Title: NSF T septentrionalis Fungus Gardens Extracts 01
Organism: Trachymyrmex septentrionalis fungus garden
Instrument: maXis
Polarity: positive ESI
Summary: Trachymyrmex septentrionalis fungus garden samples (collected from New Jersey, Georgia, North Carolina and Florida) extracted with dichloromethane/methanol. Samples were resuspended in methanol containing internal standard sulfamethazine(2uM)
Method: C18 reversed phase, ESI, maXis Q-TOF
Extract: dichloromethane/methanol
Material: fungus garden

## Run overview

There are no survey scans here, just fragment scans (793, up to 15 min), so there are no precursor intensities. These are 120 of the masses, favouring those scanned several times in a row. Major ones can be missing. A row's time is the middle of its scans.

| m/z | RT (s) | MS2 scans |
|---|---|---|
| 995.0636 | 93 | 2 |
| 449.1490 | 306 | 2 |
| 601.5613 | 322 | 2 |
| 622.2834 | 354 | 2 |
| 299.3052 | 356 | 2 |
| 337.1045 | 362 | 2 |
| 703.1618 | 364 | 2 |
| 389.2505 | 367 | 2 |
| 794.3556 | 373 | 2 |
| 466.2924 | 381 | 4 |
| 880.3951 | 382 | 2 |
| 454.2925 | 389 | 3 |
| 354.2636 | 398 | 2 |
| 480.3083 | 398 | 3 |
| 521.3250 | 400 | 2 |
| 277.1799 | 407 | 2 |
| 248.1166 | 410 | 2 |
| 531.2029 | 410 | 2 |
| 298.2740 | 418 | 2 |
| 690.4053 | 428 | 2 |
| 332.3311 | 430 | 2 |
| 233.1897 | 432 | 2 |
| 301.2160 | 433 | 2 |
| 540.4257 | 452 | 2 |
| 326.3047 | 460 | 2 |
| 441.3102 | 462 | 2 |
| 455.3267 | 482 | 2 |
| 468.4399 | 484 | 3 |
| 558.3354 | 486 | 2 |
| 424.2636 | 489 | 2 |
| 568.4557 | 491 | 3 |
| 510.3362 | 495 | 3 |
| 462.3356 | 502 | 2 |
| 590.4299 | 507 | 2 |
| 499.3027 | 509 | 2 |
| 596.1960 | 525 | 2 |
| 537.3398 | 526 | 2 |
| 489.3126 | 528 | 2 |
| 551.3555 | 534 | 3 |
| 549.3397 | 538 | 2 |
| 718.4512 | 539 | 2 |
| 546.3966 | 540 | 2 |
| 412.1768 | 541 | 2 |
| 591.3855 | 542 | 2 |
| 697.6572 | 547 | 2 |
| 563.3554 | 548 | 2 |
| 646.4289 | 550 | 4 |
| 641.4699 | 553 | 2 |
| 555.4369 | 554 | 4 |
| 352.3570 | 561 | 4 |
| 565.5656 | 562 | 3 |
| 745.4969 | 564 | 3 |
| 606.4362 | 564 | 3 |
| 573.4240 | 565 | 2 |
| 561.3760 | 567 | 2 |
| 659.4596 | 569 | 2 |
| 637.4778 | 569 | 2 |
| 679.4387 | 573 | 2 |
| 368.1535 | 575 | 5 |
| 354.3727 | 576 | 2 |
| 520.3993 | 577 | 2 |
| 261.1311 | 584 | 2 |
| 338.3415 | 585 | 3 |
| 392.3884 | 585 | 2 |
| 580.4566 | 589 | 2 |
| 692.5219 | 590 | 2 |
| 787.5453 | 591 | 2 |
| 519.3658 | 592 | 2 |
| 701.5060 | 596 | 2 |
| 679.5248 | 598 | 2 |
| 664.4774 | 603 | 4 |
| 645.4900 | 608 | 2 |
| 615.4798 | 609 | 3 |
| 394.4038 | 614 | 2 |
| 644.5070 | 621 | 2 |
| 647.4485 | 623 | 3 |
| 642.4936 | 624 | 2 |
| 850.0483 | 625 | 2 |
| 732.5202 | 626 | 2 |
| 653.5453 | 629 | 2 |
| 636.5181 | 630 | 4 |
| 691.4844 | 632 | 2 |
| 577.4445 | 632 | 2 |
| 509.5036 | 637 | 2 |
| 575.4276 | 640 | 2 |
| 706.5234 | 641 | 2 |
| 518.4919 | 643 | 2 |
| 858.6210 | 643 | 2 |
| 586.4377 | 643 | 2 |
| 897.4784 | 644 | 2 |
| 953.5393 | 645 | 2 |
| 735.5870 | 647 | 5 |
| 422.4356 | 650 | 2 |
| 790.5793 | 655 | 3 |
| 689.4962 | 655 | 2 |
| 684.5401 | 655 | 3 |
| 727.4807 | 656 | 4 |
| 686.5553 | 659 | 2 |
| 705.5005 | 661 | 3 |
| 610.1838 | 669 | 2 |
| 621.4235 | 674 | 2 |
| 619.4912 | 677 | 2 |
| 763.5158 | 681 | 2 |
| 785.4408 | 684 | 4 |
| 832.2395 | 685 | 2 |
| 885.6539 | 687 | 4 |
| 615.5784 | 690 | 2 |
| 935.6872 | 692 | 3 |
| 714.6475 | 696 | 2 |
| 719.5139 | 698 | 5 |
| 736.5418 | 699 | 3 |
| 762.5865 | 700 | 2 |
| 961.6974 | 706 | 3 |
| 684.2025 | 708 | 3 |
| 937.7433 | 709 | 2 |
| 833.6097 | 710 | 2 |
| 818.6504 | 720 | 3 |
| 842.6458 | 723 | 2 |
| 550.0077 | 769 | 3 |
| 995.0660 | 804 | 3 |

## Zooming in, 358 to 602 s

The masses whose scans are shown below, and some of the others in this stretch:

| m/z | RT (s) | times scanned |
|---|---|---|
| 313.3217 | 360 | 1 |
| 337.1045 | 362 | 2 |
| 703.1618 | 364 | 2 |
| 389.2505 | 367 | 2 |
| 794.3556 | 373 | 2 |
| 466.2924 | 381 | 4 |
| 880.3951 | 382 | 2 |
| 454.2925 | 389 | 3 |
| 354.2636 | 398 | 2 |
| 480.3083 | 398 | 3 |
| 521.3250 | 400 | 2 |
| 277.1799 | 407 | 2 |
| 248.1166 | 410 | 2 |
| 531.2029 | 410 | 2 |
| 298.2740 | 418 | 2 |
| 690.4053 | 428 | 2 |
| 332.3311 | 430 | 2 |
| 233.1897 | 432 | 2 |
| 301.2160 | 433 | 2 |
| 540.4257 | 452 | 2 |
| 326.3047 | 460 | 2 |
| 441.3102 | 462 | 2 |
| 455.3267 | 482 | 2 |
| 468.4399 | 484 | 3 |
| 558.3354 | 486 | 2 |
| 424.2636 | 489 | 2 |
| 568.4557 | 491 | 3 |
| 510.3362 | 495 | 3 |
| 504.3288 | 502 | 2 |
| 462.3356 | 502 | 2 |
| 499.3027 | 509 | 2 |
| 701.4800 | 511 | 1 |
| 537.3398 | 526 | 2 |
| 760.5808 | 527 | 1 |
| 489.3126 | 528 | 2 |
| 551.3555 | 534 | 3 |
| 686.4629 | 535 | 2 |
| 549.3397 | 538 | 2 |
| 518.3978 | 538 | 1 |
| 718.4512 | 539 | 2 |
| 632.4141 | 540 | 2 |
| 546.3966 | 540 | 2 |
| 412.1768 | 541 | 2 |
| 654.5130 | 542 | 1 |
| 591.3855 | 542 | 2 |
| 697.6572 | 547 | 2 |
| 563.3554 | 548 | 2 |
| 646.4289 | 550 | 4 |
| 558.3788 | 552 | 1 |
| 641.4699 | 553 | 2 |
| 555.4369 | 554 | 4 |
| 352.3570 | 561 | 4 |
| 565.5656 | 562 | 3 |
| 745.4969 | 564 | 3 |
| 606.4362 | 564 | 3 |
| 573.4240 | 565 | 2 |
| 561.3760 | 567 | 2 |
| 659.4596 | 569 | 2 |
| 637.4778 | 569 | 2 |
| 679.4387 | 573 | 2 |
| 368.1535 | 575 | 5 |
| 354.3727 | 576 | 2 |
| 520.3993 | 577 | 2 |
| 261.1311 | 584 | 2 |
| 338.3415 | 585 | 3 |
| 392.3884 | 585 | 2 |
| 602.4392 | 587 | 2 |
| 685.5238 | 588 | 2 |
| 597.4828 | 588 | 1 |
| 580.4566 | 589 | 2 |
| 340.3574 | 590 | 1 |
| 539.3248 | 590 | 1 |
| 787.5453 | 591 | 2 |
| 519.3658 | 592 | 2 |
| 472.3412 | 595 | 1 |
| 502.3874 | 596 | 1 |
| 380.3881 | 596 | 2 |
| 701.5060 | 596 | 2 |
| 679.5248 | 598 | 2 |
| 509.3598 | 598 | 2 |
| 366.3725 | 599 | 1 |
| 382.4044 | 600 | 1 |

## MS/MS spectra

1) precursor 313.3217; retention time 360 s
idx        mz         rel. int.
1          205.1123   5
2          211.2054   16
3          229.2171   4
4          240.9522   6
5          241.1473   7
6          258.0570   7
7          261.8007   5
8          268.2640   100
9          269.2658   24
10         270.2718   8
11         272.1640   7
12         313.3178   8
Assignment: Ion C19H41N2O+, likely [M+H]+ of C19H40N2O; structure open. A better scan would help confirm this. Estimated probability 0.84.
Structure candidates for C19H40N2O [M+H]+, most likely first:
- N-[3-(dimethylamino)propyl]tetradecanamide, CCCCCCCCCCCCCC(=O)NCCCN(C)C: 38%
- something else: 62%
Annotated peaks:
- 313.3178 = precursor
- 268.2640 = C17H34NO+
- 211.2054 = C14H27O+

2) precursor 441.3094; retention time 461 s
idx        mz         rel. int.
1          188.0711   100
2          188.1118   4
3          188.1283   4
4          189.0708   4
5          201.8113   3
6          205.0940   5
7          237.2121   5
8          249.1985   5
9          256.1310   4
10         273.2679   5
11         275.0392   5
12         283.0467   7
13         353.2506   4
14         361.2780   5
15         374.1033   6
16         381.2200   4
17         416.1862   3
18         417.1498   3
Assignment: Ion C27H41N2O3+, likely [M+H]+ of C27H40N2O3; structure open. Estimated probability 0.81.
Annotated peaks:
- 188.0711 = C11H10NO2+

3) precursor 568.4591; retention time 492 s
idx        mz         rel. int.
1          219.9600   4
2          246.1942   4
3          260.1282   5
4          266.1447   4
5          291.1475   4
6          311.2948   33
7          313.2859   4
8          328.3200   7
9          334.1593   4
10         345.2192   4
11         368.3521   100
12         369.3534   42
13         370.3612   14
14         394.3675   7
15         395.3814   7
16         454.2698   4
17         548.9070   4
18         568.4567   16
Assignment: Ion formula probably C33H62NO6+. A better scan would help confirm this. Estimated probability 0.68.
Annotated peaks:
- 568.4567 = precursor
- 394.3675 = C25H48NO2+
- 368.3521 = C23H46NO2+
- 328.3200 = C20H42NO2+
- 311.2948 = C20H39O2+
- 260.1282 = C15H18NO3+

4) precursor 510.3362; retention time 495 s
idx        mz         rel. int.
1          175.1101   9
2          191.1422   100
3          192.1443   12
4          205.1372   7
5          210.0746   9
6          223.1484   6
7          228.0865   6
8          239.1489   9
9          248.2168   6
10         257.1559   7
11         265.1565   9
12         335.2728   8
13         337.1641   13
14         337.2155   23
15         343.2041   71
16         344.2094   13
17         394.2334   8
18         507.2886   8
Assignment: Ion C35H44NO2+, likely [M+NH4]+ of C35H40O2; structure open. A better scan would help confirm this. Estimated probability 0.80.
Annotated peaks:
- 343.2041 = C25H27O+
- 337.2155 = C23H29O2+
- 335.2728 = C25H35+
- 223.1484 = C17H19+
- 191.1422 = C13H19O+

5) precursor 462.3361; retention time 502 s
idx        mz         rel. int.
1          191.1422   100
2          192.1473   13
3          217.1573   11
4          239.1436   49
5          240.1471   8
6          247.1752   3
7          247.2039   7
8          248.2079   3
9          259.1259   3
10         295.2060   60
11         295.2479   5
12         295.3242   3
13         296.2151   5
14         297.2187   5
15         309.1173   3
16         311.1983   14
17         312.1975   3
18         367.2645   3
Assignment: Ion C31H44NO2+, likely [M+NH4]+ of C31H40O2; structure open. Estimated probability 0.85.
Annotated peaks:
- 295.2060 = C21H27O+
- 239.1436 = C17H19O+
- 191.1422 = C13H19O+

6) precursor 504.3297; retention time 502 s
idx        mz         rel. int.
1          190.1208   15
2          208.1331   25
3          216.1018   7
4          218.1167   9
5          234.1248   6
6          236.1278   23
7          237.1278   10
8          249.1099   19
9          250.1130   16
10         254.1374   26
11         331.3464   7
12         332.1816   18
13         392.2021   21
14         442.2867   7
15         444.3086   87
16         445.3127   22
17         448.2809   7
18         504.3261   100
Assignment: Ion formula probably C27H47NNaO6+. Estimated probability 0.61.
Annotated peaks:
- 504.3261 = precursor
- 444.3086 = C25H43NNaO4+
- 392.2021 = C19H31NNaO6+
- 332.1816 = C17H27NNaO4+
- 254.1374 = C13H20NO4+
- 249.1099 = C12H18NaO4+
- 237.1278 = C17H17O+
- 236.1278 = C13H18NO3+
- 218.1167 = C13H16NO2+
- 216.1018 = C13H14NO2+
- 208.1331 = C12H18NO2+
- 190.1208 = C10H17NNaO+

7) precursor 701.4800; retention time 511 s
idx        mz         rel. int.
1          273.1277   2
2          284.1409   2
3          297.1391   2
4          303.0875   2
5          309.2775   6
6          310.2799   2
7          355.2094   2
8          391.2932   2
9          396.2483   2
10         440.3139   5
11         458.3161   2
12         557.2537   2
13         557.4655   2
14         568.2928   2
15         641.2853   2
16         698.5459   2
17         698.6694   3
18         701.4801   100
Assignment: Ion formula C36H70NaO11+; adduct and structure open. Another ion of the same compound would help confirm this.

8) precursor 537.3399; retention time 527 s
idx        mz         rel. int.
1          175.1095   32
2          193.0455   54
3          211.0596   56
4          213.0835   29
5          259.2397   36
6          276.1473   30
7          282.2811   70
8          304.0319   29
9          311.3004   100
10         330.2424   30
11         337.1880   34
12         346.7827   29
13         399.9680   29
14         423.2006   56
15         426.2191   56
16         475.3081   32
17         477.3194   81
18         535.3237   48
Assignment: Ion formula probably C28H50NaO8+. The call may need more than this one scan.

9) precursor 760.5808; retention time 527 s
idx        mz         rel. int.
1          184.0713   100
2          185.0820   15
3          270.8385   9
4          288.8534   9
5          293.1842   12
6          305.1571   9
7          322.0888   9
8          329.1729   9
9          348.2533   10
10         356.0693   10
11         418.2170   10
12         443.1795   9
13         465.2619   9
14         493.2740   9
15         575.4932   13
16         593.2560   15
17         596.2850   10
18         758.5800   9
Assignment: Ion formula C42H83NO8P+; adduct and structure open. A better scan would help confirm this.

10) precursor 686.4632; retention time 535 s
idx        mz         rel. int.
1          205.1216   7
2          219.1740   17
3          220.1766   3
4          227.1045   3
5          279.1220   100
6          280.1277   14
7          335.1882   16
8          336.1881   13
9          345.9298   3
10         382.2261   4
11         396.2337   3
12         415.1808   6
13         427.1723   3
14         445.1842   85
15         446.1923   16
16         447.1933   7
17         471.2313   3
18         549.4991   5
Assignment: Ion C40H64NO8+, likely [M+NH4]+ of C40H60O8; structure open. Estimated probability 0.89. Likely class: Benzene and substituted derivatives.
Structure candidates for C40H60O8 [M+NH4]+, most likely first:
- CC(COC=O)(COC(=O)CCc1cc(C(C)(C)C)c(O)c(C(C)(C)C)c1)COC(=O)CCc1cc(C(C)(C)C)c(O)c(C(C)(C)C)c1: 8%
- CC(C)(C)c1cc(CCC(=O)OCC2(COC(=O)CCc3cc(C(C)(C)C)c(O)c(C(C)(C)C)c3)COCOC2)cc(C(C)(C)C)c1O (in silico): 4%
- something else: 88%
Annotated peaks:
- 446.1923 = C24H30O8+•
- 445.1842 = C24H29O8+
- 336.1881 = C26H24+•
- 335.1882 = C22H25NO2+•
- 279.1220 = C15H19O5+
- 219.1740 = C15H23O+
- 205.1216 = C13H17O2+

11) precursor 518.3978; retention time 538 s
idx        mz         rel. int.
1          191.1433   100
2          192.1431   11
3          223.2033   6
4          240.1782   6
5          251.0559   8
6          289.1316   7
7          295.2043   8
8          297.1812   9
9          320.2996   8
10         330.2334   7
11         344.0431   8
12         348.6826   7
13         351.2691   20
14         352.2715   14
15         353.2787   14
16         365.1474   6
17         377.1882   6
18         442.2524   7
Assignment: Ion C35H52NO2+, likely [M+NH4]+ of C35H48O2; structure open. A better scan would help confirm this. Estimated probability 0.83.
Annotated peaks:
- 351.2691 = C25H35O+
- 295.2043 = C21H27O+
- 191.1433 = C13H19O+

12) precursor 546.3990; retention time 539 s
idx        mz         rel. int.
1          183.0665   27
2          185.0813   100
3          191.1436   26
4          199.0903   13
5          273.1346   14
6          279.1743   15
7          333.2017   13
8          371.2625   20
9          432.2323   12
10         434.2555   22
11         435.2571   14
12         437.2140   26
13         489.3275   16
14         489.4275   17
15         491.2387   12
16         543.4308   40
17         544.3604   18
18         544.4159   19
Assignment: Ion formula probably C29H56NO8+. Another ion of the same compound would help confirm this.

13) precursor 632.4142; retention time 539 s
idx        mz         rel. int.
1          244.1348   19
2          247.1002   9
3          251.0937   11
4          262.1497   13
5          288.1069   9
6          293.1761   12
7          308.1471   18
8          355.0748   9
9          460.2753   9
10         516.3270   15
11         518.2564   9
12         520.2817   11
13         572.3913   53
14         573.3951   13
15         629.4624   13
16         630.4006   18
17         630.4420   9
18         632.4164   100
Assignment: Ion formula probably C36H58NO8+.

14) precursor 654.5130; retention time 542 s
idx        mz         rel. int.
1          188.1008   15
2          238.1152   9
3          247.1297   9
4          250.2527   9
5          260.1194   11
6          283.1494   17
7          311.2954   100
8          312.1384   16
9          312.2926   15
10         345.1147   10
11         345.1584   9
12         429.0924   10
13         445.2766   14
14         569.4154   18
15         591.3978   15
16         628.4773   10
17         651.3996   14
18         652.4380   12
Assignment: Ion formula C34H72NO10+; adduct and structure open. A better scan would help confirm this.

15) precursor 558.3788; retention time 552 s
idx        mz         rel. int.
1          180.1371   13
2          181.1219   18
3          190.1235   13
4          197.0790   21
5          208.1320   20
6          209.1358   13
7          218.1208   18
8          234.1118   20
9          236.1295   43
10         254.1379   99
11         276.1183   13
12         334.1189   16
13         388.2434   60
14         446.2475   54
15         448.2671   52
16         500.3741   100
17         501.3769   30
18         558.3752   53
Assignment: Unknown.

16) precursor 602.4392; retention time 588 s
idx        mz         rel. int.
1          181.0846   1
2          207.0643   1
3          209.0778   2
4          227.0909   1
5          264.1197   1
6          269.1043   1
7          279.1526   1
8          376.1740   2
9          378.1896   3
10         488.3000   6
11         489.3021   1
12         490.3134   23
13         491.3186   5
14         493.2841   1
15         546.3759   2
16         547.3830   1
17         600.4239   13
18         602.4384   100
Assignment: Ion formula probably C34H61NNaO6+. A better scan would help confirm this. Estimated probability 0.79.
Annotated peaks:
- 602.4384 = precursor
- 546.3759 = C30H53NNaO6+
- 490.3134 = C26H45NNaO6+
- 488.3000 = C26H43NNaO6+
- 378.1896 = C18H29NNaO6+
- 376.1740 = C18H27NNaO6+
- 209.0778 = C9H14NaO4+
- 207.0643 = C11H11O4+

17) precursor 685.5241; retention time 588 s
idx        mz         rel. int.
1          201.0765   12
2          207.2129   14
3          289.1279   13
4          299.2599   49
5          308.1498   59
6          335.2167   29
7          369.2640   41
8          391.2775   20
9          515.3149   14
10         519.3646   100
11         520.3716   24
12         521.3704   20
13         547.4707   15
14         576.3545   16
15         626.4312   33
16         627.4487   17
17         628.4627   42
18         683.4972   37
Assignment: Ion formula probably C39H73O9+. A better scan would help confirm this. Some main peaks are unassigned, so the spectrum may be mixed.

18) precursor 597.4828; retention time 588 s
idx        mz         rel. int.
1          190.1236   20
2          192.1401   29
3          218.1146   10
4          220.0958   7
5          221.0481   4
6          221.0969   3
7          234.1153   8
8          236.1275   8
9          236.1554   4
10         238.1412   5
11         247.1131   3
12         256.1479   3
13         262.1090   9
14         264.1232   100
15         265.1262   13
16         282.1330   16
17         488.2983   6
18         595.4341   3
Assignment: Ion formula probably C34H65N2O6+. Another ion of the same compound would help confirm this. Estimated probability 0.63.
Annotated peaks:
- 282.1330 = C14H20NO5+
- 264.1232 = C14H18NO4+
- 236.1275 = C13H18NO3+
- 220.0958 = C12H14NO3+

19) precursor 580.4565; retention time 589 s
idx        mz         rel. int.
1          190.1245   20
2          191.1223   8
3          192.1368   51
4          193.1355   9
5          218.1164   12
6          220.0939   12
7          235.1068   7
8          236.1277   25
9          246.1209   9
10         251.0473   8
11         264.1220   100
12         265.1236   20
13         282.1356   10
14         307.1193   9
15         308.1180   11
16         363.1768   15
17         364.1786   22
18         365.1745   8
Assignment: Ion formula probably C34H62NO6+. Another ion of the same compound would help confirm this. Estimated probability 0.68.
Annotated peaks:
- 264.1220 = C14H18NO4+
- 236.1277 = C13H18NO3+
- 218.1164 = C13H16NO2+

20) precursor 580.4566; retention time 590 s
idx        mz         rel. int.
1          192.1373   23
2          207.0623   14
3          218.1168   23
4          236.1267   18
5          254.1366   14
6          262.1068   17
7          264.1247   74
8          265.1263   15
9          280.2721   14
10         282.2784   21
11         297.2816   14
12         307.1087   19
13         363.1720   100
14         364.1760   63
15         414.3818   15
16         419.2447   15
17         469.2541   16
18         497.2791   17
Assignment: Ion formula probably C34H62NO6+. Another ion of the same compound would help confirm this. Some main peaks are unassigned, so the spectrum may be mixed.

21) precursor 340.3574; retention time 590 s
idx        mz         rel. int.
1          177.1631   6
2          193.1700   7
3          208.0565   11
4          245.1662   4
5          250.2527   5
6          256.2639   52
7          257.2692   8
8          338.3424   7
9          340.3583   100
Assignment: Ion formula C22H46NO+; adduct and structure open. A better scan would help confirm this. Estimated probability 0.92.
Annotated peaks:
- 340.3583 = precursor
- 256.2639 = C16H34NO+
- 177.1631 = C13H21+

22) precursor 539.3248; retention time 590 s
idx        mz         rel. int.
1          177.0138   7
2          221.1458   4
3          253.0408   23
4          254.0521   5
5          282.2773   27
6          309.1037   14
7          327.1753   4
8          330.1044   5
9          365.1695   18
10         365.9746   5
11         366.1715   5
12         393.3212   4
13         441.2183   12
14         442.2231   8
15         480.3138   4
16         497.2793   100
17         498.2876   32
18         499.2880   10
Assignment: Ion C31H49NaO4P+, likely [M+Na]+ of C31H49O4P; structure open. Estimated probability 0.88. Likely class: Organic phosphoric acids and derivatives. Another ion of the same compound would help confirm this.
Annotated peaks:
- 498.2876 = C28H44NaO4P+•
- 497.2793 = C28H43NaO4P+
- 441.2183 = C24H35NaO4P+

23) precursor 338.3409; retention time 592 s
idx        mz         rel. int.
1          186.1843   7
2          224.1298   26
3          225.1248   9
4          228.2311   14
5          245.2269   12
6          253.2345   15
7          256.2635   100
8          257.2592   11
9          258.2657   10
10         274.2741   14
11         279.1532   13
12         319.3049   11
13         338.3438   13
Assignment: Ion formula probably C22H44NO+. Estimated probability 0.81.
Structure candidates for C22H43NO [M+H]+, most likely first:
- N-cyclohexylhexadecanamide, CCCCCCCCCCCCCCCC(=O)NC1CCCCC1: 12%
- something else: 88%
Annotated peaks:
- 338.3438 = precursor
- 256.2635 = C16H34NO+
- 228.2311 = C14H30NO+
- 186.1843 = C11H24NO+

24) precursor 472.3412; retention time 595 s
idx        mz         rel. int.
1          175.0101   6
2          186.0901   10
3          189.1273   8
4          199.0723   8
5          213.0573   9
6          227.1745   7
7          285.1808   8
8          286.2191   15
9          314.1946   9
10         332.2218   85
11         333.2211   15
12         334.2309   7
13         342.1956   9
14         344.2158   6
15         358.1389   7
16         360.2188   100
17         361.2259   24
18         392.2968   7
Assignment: Ion formula probably C29H46NO4+.

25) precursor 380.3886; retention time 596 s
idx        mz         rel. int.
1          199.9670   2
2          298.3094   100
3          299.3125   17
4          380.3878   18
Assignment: Ion C25H50NO+, likely [M+H]+ of C25H49NO; structure open. Estimated probability 0.74.
Annotated peaks:
- 380.3878 = precursor
- 298.3094 = C19H40NO+

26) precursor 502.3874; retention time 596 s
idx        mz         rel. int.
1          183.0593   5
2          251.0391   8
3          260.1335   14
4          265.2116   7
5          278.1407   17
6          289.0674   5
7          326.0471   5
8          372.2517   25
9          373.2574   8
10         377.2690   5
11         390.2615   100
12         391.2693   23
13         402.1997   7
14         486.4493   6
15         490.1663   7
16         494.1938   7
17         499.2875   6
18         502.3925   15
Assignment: Ion formula probably C31H52NO4+.

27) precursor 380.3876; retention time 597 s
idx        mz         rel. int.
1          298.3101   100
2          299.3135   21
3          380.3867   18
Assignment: Ion C25H50NO+, likely [M+H]+ of C25H49NO; structure open. Estimated probability 0.74.
Annotated peaks:
- 380.3867 = precursor
- 298.3101 = C19H40NO+

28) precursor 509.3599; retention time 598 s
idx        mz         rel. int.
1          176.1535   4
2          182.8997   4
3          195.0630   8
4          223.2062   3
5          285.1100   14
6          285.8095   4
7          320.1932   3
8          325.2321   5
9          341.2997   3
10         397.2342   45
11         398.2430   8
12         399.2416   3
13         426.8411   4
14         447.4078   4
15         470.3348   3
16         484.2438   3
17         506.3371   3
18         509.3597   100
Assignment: Ion formula probably C31H50NaO4+. Another ion of the same compound would help confirm this. Estimated probability 0.76.
Annotated peaks:
- 509.3597 = precursor
- 398.2430 = C23H35NaO4+•
- 397.2342 = C23H34NaO4+
- 285.1100 = C15H18NaO4+
- 223.2062 = C15H27O+
- 195.0630 = C8H12NaO4+

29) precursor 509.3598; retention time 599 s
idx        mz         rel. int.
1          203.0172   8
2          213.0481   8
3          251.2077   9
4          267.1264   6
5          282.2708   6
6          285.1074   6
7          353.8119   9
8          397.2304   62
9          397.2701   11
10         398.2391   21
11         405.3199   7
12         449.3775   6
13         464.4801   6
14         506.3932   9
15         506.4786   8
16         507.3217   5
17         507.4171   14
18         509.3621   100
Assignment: Ion formula probably C31H50NaO4+. Another ion of the same compound would help confirm this.

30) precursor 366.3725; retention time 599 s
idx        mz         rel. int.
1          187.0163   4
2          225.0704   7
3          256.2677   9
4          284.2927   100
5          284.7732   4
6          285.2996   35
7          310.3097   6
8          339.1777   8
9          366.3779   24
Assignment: Ion formula probably C24H48NO+.

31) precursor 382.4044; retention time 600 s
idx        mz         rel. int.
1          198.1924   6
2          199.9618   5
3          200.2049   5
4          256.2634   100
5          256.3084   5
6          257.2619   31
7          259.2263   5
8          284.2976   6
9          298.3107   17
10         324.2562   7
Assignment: Ion C25H52NO+, likely [M+H]+ of C25H51NO; structure open. A better scan would help confirm this. Estimated probability 0.80.
Structure candidates for C25H51NO [M+H]+, most likely first:
- N-nonylhexadecanamide, CCCCCCCCCCCCCCCC(=O)NCCCCCCCCC: 25%
- N-(7-methyloctyl)hexadecanamide, CCCCCCCCCCCCCCCC(=O)NCCCCCCC(C)C: 16%
- something else: 59%
Annotated peaks:
- 298.3107 = C19H40NO+
- 256.2634 = C16H34NO+

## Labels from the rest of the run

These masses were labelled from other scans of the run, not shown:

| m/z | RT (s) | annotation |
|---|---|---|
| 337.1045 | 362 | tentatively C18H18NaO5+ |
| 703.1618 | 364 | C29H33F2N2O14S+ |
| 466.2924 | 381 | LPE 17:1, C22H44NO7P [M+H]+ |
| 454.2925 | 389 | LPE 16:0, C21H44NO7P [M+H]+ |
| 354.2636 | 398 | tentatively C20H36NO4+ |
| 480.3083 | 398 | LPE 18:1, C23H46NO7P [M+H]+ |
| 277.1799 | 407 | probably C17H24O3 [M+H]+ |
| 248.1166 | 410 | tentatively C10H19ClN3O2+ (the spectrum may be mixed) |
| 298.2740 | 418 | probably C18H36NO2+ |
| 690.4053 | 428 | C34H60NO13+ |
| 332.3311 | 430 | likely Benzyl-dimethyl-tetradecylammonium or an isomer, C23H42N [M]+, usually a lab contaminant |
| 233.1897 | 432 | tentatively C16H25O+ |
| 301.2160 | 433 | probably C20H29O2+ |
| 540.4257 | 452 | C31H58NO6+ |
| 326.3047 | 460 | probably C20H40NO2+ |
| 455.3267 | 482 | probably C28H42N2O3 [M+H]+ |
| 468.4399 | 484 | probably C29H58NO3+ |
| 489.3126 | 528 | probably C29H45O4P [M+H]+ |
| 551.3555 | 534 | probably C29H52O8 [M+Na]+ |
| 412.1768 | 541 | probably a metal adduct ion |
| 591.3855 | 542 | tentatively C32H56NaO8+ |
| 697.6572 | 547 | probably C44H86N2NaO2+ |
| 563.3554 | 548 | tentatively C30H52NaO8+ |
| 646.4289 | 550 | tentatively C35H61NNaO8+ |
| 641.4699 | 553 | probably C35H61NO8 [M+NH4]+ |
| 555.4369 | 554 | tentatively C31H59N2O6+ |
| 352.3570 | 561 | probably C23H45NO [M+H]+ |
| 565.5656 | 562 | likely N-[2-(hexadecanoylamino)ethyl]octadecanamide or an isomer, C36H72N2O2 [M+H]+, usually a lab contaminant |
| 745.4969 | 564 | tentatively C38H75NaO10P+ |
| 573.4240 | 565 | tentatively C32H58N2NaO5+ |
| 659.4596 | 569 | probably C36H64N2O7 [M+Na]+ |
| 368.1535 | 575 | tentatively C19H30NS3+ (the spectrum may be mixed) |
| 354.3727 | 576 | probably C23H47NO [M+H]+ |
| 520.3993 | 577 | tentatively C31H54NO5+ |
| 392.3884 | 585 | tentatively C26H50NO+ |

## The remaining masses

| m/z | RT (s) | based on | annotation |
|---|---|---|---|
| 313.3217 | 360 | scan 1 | probably C19H40N2O [M+H]+ |
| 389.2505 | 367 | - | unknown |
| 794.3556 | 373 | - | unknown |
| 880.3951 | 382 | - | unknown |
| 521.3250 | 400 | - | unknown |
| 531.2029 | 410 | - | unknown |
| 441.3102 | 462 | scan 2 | probably C27H40N2O3 [M+H]+ |
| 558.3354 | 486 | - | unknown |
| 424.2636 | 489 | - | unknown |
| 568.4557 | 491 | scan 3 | tentatively C33H62NO6+ |
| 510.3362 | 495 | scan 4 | probably C35H40O2 [M+NH4]+ |
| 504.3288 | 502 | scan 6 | tentatively C27H47NNaO6+ |
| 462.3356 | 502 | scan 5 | probably C31H40O2 [M+NH4]+ |
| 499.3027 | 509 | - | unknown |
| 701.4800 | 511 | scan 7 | probably C36H70NaO11+ |
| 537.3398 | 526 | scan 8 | tentatively C28H50NaO8+ |
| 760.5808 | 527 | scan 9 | probably C42H83NO8P+ |
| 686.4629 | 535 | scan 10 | probably C40H60O8 [M+NH4]+ |
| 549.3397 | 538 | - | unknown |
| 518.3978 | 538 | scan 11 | probably C35H48O2 [M+NH4]+ |
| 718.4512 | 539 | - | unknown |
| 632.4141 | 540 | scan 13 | tentatively C36H58NO8+ |
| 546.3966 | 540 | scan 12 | tentatively C29H56NO8+ |
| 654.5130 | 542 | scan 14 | probably C34H72NO10+ |
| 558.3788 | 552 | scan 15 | unknown |
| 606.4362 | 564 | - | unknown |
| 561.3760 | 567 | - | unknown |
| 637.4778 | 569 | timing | probably [M+H]+ of the molecule that gives 659.4596 (C36H64N2O7) |
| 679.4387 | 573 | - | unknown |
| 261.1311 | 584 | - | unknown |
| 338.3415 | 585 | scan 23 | tentatively C22H44NO+ |
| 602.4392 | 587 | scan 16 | tentatively C34H61NNaO6+ |
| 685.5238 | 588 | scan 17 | tentatively C39H73O9+ (the spectrum may be mixed) |
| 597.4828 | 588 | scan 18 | tentatively C34H65N2O6+ |
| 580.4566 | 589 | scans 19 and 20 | tentatively C34H62NO6+ |
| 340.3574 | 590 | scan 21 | probably C22H46NO+ |
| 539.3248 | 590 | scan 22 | probably C31H49O4P [M+Na]+ |
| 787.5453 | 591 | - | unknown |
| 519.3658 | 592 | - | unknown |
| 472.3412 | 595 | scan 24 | tentatively C29H46NO4+ |
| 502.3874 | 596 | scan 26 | tentatively C31H52NO4+ |
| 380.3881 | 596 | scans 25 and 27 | probably C25H49NO [M+H]+ |
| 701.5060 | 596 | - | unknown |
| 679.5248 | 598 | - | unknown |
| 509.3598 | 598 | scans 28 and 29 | tentatively C31H50NaO4+ |
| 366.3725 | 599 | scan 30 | tentatively C24H48NO+ |
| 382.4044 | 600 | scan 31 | probably C25H51NO [M+H]+ |

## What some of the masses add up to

- At 569 s, 2 masses probably come from one molecule, C36H64N2O7: 659.4596 [M+Na]+ and 637.4778 [M+H]+.